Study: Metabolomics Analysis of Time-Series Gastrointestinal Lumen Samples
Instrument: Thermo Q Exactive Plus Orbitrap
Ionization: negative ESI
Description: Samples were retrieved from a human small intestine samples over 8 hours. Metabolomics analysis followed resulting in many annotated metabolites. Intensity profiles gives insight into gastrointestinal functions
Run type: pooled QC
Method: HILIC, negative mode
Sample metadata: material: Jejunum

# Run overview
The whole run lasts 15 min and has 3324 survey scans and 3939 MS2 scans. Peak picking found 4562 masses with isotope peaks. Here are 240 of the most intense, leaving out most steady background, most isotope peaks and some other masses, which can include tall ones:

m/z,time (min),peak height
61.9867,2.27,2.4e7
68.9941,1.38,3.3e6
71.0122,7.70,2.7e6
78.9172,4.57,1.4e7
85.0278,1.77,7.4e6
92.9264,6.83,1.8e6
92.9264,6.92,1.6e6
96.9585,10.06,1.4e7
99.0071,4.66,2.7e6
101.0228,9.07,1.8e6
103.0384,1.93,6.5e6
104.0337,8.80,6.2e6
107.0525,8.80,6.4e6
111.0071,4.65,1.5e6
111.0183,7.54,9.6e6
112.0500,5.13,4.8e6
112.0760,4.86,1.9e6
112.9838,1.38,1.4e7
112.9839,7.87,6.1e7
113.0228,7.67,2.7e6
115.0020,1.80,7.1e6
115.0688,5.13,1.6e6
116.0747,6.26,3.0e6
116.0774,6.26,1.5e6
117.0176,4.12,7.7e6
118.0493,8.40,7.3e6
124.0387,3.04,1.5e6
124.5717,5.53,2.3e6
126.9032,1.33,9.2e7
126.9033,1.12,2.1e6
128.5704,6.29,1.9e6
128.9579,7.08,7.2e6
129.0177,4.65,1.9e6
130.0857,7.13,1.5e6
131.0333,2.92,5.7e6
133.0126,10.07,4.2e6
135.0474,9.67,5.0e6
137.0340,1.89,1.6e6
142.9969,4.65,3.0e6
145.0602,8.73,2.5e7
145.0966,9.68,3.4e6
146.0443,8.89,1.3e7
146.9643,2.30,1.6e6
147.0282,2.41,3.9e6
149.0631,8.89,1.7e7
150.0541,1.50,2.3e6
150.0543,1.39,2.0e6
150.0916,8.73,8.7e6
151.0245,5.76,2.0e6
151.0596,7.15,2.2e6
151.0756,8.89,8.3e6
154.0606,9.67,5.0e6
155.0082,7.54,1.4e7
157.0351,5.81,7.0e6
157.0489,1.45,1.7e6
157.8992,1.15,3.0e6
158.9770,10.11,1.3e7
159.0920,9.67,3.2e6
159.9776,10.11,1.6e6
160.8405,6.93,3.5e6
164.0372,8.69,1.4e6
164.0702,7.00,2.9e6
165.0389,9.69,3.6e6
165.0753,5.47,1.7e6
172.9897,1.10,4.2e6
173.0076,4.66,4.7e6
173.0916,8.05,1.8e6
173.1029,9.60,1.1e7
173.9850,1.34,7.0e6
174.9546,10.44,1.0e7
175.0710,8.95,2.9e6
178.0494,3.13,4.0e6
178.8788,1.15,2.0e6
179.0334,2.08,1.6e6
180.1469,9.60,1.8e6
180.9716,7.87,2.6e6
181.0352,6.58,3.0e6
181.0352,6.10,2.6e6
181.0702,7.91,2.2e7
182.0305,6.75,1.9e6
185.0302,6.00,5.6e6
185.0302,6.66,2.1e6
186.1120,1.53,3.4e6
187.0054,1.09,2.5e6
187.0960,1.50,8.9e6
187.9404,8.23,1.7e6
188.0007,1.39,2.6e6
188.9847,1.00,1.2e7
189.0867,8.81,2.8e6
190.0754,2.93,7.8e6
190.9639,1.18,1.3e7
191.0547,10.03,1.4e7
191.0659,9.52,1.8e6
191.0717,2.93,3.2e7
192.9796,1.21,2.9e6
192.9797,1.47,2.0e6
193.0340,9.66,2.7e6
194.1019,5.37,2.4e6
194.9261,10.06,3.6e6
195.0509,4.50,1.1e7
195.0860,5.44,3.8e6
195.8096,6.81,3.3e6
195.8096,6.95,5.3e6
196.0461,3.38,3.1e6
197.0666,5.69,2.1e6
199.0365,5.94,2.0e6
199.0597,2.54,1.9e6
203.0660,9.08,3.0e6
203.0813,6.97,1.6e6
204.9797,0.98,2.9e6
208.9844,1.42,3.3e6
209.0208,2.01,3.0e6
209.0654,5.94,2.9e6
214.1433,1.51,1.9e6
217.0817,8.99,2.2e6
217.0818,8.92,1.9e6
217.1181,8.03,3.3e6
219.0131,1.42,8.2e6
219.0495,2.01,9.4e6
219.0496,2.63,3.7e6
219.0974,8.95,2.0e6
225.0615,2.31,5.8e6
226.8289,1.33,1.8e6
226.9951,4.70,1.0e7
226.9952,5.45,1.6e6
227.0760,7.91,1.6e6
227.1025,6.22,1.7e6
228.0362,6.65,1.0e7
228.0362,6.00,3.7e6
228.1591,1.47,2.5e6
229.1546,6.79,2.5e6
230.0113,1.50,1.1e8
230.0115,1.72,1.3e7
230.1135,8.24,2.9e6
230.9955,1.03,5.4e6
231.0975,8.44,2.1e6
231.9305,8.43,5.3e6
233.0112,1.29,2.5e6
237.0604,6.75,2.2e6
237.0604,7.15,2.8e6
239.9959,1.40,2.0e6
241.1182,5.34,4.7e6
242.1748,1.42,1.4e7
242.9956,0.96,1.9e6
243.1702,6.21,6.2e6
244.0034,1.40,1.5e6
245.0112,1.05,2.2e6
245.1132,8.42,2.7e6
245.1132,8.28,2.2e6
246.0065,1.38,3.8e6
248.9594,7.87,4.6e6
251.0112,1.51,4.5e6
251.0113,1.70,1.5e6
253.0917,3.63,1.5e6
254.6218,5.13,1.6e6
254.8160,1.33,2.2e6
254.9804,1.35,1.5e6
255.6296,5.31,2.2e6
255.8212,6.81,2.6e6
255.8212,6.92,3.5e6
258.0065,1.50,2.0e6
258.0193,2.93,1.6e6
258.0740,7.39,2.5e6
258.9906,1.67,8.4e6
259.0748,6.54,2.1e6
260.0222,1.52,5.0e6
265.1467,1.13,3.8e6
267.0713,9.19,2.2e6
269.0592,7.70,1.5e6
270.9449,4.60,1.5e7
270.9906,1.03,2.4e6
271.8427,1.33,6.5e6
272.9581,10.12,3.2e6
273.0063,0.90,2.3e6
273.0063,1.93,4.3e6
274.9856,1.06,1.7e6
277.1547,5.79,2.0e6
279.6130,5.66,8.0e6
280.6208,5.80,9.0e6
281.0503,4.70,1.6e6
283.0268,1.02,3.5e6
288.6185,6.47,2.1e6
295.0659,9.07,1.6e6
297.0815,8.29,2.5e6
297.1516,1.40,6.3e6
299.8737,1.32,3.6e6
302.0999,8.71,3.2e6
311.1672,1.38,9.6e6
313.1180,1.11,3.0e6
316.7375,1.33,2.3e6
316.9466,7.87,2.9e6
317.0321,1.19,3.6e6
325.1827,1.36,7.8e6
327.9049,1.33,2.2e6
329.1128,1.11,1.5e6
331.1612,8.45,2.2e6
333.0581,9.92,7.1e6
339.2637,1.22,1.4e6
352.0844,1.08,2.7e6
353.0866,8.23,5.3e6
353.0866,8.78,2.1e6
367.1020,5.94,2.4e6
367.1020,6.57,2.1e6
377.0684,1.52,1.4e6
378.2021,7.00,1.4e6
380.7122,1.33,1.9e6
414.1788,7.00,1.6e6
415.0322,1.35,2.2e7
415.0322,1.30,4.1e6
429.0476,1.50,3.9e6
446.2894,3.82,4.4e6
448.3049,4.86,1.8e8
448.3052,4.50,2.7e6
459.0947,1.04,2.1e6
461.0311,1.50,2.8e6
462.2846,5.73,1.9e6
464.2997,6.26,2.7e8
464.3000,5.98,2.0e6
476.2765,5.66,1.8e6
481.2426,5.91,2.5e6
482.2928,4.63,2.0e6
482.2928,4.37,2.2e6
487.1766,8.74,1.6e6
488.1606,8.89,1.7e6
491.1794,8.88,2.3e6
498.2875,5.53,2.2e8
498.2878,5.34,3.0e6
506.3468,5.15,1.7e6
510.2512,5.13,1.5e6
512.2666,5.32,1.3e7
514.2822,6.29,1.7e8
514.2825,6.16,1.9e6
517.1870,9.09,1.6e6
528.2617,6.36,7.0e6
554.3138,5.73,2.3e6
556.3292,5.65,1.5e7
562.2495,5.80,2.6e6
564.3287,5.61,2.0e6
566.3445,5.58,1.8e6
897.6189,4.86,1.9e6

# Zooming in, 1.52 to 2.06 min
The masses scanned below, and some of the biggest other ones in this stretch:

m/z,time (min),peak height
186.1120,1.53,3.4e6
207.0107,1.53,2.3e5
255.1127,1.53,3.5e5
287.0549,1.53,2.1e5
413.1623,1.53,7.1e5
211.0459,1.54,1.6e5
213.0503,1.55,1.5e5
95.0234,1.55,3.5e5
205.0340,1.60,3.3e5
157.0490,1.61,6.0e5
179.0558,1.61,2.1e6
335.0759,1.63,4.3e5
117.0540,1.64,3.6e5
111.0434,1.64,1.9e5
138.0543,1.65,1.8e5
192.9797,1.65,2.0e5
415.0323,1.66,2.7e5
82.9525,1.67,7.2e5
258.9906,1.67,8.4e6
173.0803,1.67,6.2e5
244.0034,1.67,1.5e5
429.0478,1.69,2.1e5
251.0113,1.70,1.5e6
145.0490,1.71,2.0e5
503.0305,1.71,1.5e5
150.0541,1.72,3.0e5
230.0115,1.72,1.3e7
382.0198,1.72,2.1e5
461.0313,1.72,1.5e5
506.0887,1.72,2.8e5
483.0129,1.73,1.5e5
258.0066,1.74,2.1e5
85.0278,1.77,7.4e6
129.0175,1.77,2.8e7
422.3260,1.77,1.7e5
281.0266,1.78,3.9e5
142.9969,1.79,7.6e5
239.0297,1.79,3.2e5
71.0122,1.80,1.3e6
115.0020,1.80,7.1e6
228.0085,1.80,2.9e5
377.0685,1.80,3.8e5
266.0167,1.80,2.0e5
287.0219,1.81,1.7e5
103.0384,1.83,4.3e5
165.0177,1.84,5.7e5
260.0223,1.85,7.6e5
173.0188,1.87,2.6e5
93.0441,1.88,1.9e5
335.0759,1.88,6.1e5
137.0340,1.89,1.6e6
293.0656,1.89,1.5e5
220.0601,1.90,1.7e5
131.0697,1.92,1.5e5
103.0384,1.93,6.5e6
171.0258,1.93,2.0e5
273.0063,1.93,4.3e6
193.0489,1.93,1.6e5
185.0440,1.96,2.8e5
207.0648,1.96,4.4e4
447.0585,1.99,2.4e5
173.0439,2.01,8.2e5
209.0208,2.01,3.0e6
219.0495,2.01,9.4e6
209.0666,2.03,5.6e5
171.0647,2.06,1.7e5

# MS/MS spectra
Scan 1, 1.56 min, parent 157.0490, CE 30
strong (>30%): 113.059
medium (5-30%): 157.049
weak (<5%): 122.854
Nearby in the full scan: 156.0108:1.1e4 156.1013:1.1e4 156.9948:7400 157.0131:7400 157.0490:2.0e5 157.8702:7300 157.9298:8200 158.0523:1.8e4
Likely formula C7H10O4 ([M-H]-, ion C7H9O4-). This scan alone may not settle the call.
Peak formulas, by exact mass:
113.059 = C6H9O2- (CO2 lost)
157.049 = C7H9O4- precursor

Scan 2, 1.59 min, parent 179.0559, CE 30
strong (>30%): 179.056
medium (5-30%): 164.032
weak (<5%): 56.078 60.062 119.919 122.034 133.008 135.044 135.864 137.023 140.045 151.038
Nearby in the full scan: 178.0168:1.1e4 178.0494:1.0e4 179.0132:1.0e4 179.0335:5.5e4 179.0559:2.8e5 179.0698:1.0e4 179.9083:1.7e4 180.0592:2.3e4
Likely formula C7H8N4O2 ([M-H]-, ion C7H7N4O2-).
Chance of each structure for C7H8N4O2 [M-H]-:
Theophylline, Cn1c(=O)c2[nH]cnc2n(C)c1=O (0.23)
1,9-dimethyl-7H-purine-6,8-dione, Cn1cnc2c([nH]c(=O)n2C)c1=O (0.08)
Paraxanthine, Cn1c(O)nc2ncn(C)c2c1=O (0.06)
1,7-dimethyl-9H-purine-6,8-dione, Cn1cnc2[nH]c(=O)n(C)c2c1=O (0.04)
none of these (0.59)
Peak formulas, by exact mass:
122.034 = C5H4N3O- (C2H3NO lost)
140.045 = C5H6N3O2- (C2HN lost)
179.056 = C7H7N4O2- precursor

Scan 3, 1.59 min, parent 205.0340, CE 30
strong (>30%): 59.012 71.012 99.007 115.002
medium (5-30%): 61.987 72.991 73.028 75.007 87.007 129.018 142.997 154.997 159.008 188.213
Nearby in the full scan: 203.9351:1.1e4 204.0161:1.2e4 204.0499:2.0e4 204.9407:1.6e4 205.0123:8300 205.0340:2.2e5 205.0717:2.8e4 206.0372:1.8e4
Ion formula C7H9O7-; adduct and structure open.
Peak formulas, by exact mass:
59.012 = C2H3O2-
71.012 = C3H3O2-
72.991 = C2HO3-
73.028 = C3H5O2-
75.007 = C2H3O3-
87.007 = C3H3O3-
99.007 = C4H3O3-
115.002 = C4H3O4- (C3H6O3 lost)
129.018 = C5H5O4- (C2H4O3 lost)
142.997 = C5H3O5- (C2H6O2 lost)

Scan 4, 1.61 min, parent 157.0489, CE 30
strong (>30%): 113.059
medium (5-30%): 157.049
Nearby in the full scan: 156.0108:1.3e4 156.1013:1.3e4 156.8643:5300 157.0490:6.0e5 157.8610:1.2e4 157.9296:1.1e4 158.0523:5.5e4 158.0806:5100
Ion formula C7H9O4-; adduct and structure open. This scan alone may not settle the call.
Peak formulas, by exact mass:
113.059 = C6H9O2- (CO2 lost)
157.049 = C7H9O4- precursor

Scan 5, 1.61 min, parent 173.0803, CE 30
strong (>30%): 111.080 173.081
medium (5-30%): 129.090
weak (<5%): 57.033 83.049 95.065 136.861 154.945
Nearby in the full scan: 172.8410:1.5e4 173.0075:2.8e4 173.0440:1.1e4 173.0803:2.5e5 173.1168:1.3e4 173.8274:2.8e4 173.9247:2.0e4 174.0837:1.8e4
Likely Suberic acid, O=C(O)CCCCCCC(=O)O (C8H14O4, [M-H]-).
Chance of each structure for C8H14O4 [M-H]-:
Suberic acid, O=C(O)CCCCCCC(=O)O (0.81)
none of these (0.19)
Peak formulas, by exact mass:
83.049 = C5H7O- (C3H6O3 lost)
111.080 = C7H11O- (CH2O3 lost)
129.090 = C7H13O2- (CO2 lost)
173.081 = C8H13O4- precursor

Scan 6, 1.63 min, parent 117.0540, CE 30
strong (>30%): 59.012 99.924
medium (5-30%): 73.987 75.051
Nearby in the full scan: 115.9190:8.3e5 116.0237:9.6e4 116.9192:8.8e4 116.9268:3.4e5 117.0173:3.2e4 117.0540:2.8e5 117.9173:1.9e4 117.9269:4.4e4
Ion formula C5H9O3-; adduct and structure open. This scan alone may not settle the call. The spectrum may be mixed.

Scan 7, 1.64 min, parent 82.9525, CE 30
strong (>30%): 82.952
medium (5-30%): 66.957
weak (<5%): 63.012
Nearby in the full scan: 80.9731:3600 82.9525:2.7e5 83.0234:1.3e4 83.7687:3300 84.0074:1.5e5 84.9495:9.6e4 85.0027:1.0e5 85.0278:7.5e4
Likely inorganic or metal-containing ion. This scan alone may not settle the call.

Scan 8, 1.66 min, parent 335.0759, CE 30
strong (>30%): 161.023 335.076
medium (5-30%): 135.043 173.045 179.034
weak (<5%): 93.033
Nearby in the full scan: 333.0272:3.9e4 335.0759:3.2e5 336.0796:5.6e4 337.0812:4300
Likely formula C16H16O8 ([M-H]-, ion C16H15O8-).
Chance of each structure for C16H16O8 [M-H]-:
3-Caffeoylquinic acid lactone, O=C(C=Cc1ccc(O)c(O)c1)OC1CC2(O)CC(OC2=O)C1O (0.10)
4-Caffeoyl-1,5-quinide, O=C(C=Cc1ccc(O)c(O)c1)OC1C(O)CC2(O)CC1OC2=O (0.09)
4-o-caffeoylshikimic acid, O=C(C=Cc1ccc(O)c(O)c1)OC1C(O)C=C(C(=O)O)CC1O (0.04)
Dactylifric acid, O=C(C=Cc1ccc(O)c(O)c1)OC1C=C(C(=O)O)CC(O)C1O (0.04)
O=C(C=Cc1ccc(O)c(O)c1)OC1CC2(O)CC(O)C1OC2=O (0.03)
none of these (0.70)
Peak formulas, by exact mass:
135.043 = C8H7O2-
161.023 = C9H5O3-
173.045 = C7H9O5-
179.034 = C9H7O4-
335.076 = C16H15O8- precursor

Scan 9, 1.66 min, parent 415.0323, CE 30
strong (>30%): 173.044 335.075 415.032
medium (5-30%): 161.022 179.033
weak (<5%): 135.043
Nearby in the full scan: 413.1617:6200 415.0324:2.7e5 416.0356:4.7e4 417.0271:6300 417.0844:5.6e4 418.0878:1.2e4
Ion formula probably C16H15O11S-.
Chance of each structure for C16H16O11S [M-H]-:
O=C(C=Cc1ccc(O)c(O)c1)OC1CC(C(=O)O)=CC(O)C1OS(=O)(=O)O (0.27)
none of these (0.73)
Peak formulas, by exact mass:
161.022 = C9H5O3-
173.044 = C7H9O5-
179.033 = C9H7O4-
335.075 = C16H15O8- (SO3 lost)
415.032 = C16H15O11S- precursor

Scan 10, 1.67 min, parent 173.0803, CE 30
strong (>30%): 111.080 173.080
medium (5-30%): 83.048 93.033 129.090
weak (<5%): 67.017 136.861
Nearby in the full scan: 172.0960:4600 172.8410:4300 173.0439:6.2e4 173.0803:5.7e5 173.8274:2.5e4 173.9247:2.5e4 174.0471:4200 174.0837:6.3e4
Likely Suberic acid, O=C(O)CCCCCCC(=O)O (C8H14O4, [M-H]-).
Chance of each structure for C8H14O4 [M-H]-:
Suberic acid, O=C(O)CCCCCCC(=O)O (0.82)
none of these (0.18)
Peak formulas, by exact mass:
83.048 = C5H7O- (C3H6O3 lost)
93.033 = C6H5O-
111.080 = C7H11O- (CH2O3 lost)
129.090 = C7H13O2- (CO2 lost)
173.080 = C8H13O4- precursor

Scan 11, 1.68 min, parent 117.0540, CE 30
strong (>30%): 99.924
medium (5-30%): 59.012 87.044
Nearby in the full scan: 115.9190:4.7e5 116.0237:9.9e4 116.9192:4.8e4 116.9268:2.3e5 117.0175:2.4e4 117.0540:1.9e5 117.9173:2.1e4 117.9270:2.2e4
Ion formula C5H9O3-; adduct and structure open. The spectrum may be mixed.

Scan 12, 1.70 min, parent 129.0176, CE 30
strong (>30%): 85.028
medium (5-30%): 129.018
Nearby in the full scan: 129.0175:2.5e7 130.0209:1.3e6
Ion formula probably C5H5O4-.
Chance of each structure for C5H6O4 [M-H]-:
Itaconic acid, C=C(CC(=O)O)C(=O)O (0.27)
none of these (0.73)
Peak formulas, by exact mass:
85.028 = C4H5O2- (CO2 lost)
129.018 = C5H5O4- precursor

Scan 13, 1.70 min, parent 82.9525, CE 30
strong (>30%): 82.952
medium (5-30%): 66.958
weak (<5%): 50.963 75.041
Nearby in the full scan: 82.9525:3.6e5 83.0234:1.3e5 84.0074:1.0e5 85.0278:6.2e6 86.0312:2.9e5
Likely inorganic or metal-containing ion. This scan alone may not settle the call.

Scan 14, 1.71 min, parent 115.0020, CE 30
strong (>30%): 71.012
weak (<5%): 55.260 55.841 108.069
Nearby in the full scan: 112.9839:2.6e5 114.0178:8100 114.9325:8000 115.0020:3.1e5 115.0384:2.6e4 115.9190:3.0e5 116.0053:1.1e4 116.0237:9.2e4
[M-H]- of C4H4O4; best candidate, uncertain: Fumaric acid, O=C(O)C=CC(=O)O. This scan alone may not settle the call.
Chance of each structure for C4H4O4 [M-H]-:
Fumaric acid, O=C(O)C=CC(=O)O (0.53)
5,5-dihydroxyfuran-2-one, O=C1C=CC(O)(O)O1 (0.04)
none of these (0.43)
Peak formulas, by exact mass:
71.012 = C3H3O2- (CO2 lost)

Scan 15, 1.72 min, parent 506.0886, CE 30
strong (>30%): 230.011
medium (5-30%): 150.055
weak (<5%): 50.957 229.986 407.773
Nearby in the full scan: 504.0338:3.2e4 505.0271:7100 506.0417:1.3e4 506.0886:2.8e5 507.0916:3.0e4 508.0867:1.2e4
Ranked ion formulas (unconfirmed): C26H20NO8S-, score 0.20. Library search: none.

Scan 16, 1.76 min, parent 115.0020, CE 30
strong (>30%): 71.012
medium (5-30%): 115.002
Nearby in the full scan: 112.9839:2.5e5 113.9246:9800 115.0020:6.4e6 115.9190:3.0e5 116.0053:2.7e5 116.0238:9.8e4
[M-H]- of C4H4O4; best candidate, uncertain: Fumaric acid, O=C(O)C=CC(=O)O. This scan alone may not settle the call.
Chance of each structure for C4H4O4 [M-H]-:
Fumaric acid, O=C(O)C=CC(=O)O (0.53)
5,5-dihydroxyfuran-2-one, O=C1C=CC(O)(O)O1 (0.04)
none of these (0.43)
Peak formulas, by exact mass:
71.012 = C3H3O2- (CO2 lost)
115.002 = C4H3O4- precursor

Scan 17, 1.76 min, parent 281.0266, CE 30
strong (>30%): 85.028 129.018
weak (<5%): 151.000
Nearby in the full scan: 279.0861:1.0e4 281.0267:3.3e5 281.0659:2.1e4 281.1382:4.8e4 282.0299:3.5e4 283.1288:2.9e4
Ion formula probably C10H10NaO8-. Another ion of the same compound would help confirm this.
Peak formulas, by exact mass:
85.028 = C4H5O2-
129.018 = C5H5O4-

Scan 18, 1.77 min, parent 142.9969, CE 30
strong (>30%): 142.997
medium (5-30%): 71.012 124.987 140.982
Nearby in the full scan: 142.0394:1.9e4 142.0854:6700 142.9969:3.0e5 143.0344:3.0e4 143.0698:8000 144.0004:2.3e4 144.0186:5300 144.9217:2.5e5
Ion formula C5H3O5-; adduct and structure open. May be an in-source fragment.
Peak formulas, by exact mass:
71.012 = C3H3O2- (C2O3 lost)
142.997 = C5H3O5- precursor

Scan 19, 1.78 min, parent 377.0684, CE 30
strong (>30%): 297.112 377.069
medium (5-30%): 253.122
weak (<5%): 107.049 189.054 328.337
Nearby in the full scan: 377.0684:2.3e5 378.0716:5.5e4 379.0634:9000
Likely formula C18H18O7S ([M-H]-, ion C18H17O7S-).
Chance of each structure for C18H18O7S [M-H]-:
Enterolactone 3''-sulfate, O=C1OCC(Cc2cccc(OS(=O)(=O)O)c2)C1Cc1cccc(O)c1 (0.27)
Enterolactone 3'-sulfate, O=C1OCC(Cc2cccc(O)c2)C1Cc1cccc(OS(=O)(=O)O)c1 (0.27)
none of these (0.46)
Peak formulas, by exact mass:
253.122 = C17H17O2-
297.112 = C18H17O4- (SO3 lost)
377.069 = C18H17O7S- precursor

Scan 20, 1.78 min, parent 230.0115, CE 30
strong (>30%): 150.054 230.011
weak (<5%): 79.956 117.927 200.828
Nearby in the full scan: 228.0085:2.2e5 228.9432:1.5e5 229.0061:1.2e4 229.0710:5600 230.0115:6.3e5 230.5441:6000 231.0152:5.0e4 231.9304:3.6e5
Likely formula C8H9NO5S ([M-H]-, ion C8H8NO5S-).
Chance of each structure for C8H9NO5S [M-H]-:
Paracetamol sulfate, CC(=O)Nc1ccc(OS(=O)(=O)O)cc1 (0.14)
Benzeneacetamide-4-O-sulphate, NC(=O)Cc1ccc(OS(=O)(=O)O)cc1 (0.04)
none of these (0.82)
Peak formulas, by exact mass:
150.054 = C8H8NO2- (SO3 lost)
230.011 = C8H8NO5S- precursor

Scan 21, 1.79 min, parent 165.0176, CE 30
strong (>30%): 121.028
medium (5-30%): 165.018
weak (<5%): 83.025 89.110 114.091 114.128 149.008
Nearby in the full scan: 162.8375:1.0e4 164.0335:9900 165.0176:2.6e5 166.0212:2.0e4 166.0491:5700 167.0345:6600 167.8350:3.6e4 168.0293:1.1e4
Likely formula C8H6O4 ([M-H]-, ion C8H5O4-).
Peak formulas, by exact mass:
121.028 = C7H5O2- (CO2 lost)
165.018 = C8H5O4- precursor

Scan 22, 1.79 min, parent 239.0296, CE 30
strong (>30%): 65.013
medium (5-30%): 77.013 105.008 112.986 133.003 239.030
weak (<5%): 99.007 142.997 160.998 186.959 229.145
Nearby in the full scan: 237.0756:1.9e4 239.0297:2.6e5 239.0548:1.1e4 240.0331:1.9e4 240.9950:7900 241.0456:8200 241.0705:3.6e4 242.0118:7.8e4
Ion formula probably C9H7N2O6-.
Peak formulas, by exact mass:
65.013 = C3HN2-
77.013 = C4HN2-
99.007 = C4H3O3-
112.986 = C4HO4-
239.030 = C9H7N2O6- precursor

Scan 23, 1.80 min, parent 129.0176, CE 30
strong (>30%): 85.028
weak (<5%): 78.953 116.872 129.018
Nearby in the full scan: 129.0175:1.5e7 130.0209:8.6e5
Ion formula probably C5H5O4-. May be an in-source fragment.
Peak formulas, by exact mass:
85.028 = C4H5O2- (CO2 lost)
129.018 = C5H5O4- precursor

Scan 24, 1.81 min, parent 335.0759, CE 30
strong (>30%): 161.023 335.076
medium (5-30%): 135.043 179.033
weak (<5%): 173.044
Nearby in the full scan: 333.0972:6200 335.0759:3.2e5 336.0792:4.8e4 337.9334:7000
Likely formula C16H16O8 ([M-H]-, ion C16H15O8-).
Chance of each structure for C16H16O8 [M-H]-:
3-Caffeoylquinic acid lactone, O=C(C=Cc1ccc(O)c(O)c1)OC1CC2(O)CC(OC2=O)C1O (0.10)
4-Caffeoyl-1,5-quinide, O=C(C=Cc1ccc(O)c(O)c1)OC1C(O)CC2(O)CC1OC2=O (0.09)
4-o-caffeoylshikimic acid, O=C(C=Cc1ccc(O)c(O)c1)OC1C(O)C=C(C(=O)O)CC1O (0.04)
Dactylifric acid, O=C(C=Cc1ccc(O)c(O)c1)OC1C=C(C(=O)O)CC(O)C1O (0.04)
O=C(C=Cc1ccc(O)c(O)c1)OC1CC2(O)CC(O)C1OC2=O (0.03)
none of these (0.70)
Peak formulas, by exact mass:
135.043 = C8H7O2-
161.023 = C9H5O3-
179.033 = C9H7O4-
335.076 = C16H15O8- precursor

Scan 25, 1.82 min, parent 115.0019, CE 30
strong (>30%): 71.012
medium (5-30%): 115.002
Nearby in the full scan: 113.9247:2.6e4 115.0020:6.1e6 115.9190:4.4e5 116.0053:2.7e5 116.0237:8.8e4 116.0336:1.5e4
Likely formula C4H4O4 ([M-H]-, ion C4H3O4-). This scan alone may not settle the call.
Chance of each structure for C4H4O4 [M-H]-:
Fumaric acid, O=C(O)C=CC(=O)O (0.33)
none of these (0.67)
Peak formulas, by exact mass:
71.012 = C3H3O2- (CO2 lost)
115.002 = C4H3O4- precursor

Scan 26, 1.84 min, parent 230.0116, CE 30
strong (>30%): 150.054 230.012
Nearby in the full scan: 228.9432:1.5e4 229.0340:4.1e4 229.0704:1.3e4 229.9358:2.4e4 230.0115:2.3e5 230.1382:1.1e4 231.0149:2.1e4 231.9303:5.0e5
[M-H]- of C8H9NO5S; a weak lead is Paracetamol sulfate, CC(=O)Nc1ccc(OS(=O)(=O)O)cc1 or something close to it.
Chance of each structure for C8H9NO5S [M-H]-:
Paracetamol sulfate, CC(=O)Nc1ccc(OS(=O)(=O)O)cc1 (0.48)
none of these (0.52)
Peak formulas, by exact mass:
150.054 = C8H8NO2- (SO3 lost)
230.012 = C8H8NO5S- precursor

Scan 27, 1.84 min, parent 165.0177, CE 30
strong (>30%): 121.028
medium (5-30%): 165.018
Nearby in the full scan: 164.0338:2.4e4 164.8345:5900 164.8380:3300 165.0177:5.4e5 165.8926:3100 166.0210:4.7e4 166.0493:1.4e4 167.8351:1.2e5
Likely formula C8H6O4 ([M-H]-, ion C8H5O4-).
Peak formulas, by exact mass:
121.028 = C7H5O2- (CO2 lost)
165.018 = C8H5O4- precursor

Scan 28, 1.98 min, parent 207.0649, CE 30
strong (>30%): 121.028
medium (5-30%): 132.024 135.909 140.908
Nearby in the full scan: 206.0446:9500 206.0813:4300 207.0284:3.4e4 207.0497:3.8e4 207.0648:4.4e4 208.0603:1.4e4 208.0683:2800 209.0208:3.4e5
Likely formula C11H12O4 ([M-H]-, ion C11H11O4-). The spectrum may be mixed.
Chance of each structure for C11H12O4 [M-H]-:
5-(3,4-Dihydroxybenzyl)-4,5-dihydrofuran-2(3H)-one, O=C1CCC(Cc2ccc(O)c(O)c2)O1 (0.27)
none of these (0.73)
Peak formulas, by exact mass:
121.028 = C7H5O2- (C4H6O2 lost)

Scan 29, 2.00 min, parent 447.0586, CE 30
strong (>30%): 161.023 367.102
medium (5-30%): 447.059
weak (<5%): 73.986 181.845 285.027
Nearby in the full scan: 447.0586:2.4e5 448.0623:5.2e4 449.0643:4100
Likely formula C17H20O12S ([M-H]-, ion C17H19O12S-).
Peak formulas, by exact mass:
161.023 = C9H5O3-
367.102 = C17H19O9- (SO3 lost)
447.059 = C17H19O12S- precursor

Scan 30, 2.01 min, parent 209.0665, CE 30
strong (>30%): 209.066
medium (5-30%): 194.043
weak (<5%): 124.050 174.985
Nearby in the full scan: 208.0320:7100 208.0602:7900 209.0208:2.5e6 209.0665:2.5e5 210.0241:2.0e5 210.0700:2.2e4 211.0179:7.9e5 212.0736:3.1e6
Ion formula C8H9N4O3-; adduct and structure open.
Peak formulas, by exact mass:
124.050 = C5H6N3O- (C3H3NO2 lost)
209.066 = C8H9N4O3- precursor

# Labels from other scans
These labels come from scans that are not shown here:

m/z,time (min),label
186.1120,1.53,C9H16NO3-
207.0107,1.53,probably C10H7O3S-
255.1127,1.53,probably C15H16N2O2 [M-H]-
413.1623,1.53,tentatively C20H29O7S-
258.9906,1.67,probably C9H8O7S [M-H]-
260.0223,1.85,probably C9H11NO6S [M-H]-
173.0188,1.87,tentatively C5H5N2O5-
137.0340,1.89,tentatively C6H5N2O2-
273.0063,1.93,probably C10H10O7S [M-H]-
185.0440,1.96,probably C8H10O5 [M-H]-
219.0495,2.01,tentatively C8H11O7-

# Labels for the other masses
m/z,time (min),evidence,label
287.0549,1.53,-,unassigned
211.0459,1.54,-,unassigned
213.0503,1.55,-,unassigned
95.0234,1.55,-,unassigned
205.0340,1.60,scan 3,C7H9O7-
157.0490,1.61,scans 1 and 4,probably C7H10O4 [M-H]-
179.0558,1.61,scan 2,probably C7H8N4O2 [M-H]-
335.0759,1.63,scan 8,probably C16H16O8 [M-H]-
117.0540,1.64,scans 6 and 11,probably C5H9O3- (the spectrum may be mixed)
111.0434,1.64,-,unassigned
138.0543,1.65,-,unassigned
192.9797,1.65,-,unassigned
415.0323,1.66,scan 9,tentatively C16H15O11S-
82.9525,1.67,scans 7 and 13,probably an inorganic or metal-containing ion
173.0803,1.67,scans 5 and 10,"likely Suberic acid, C8H14O4 [M-H]-"
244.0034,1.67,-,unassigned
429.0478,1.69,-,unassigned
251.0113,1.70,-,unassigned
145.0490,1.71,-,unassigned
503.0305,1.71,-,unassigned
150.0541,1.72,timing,probably an in-source fragment of the molecule that gives 230.0115 (tentatively Paracetamol sulfate or an isomer)
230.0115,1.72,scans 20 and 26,"tentatively Paracetamol sulfate or an isomer, C8H9NO5S [M-H]-"
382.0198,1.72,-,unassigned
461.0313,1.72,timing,probably [2M-H]- of the molecule that gives 230.0115 (tentatively Paracetamol sulfate or an isomer)
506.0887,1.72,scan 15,unassigned
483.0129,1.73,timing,probably [2M+Na-2H]- of the molecule that gives 230.0115 (tentatively Paracetamol sulfate or an isomer)
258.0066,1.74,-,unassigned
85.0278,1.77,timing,probably an in-source fragment of the molecule that gives 129.0175 (tentatively C5H5O4-)
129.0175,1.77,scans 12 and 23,tentatively C5H5O4-
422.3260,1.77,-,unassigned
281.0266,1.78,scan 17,tentatively C10H10NaO8-
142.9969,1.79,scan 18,C5H3O5-
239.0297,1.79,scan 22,tentatively C9H7N2O6-
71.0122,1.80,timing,probably an in-source fragment of the molecule that gives 115.0020 (tentatively Fumaric acid)
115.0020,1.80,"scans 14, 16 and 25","tentatively Fumaric acid, C4H4O4 [M-H]-"
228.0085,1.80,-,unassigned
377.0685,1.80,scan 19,probably C18H18O7S [M-H]-
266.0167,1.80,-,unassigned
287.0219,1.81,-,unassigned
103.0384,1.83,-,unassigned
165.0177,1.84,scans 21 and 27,probably C8H6O4 [M-H]-
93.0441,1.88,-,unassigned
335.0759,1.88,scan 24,probably C16H16O8 [M-H]-
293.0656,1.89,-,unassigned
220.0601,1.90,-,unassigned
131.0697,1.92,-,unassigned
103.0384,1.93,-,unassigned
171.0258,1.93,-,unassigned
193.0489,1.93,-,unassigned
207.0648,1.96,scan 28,probably C11H12O4 [M-H]- (the spectrum may be mixed)
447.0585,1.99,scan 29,probably C17H20O12S [M-H]-
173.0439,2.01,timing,probably [M-H]- of the molecule that gives 219.0495 (tentatively C7H10O5)
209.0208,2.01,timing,probably [M+Cl]- of the molecule that gives 219.0495 (tentatively C7H10O5)
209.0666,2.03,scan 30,C8H9N4O3-
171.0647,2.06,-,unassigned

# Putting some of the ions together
- At 1.72 min, 4 masses probably come from one molecule, tentatively Paracetamol sulfate or an isomer (C8H9NO5S): 230.0115 [M-H]-, 461.0313 [2M-H]-, 483.0129 [2M+Na-2H]- and 150.0541 fragment.
- At 1.80 min, 2 masses probably come from one molecule, tentatively Fumaric acid (C4H4O4): 115.0020 [M-H]- and 71.0122 fragment.
- At 2.01 min, 3 masses probably come from one molecule, C7H10O5: 219.0495 [M+HCOO]-, 173.0439 [M-H]- and 209.0208 [M+Cl]-.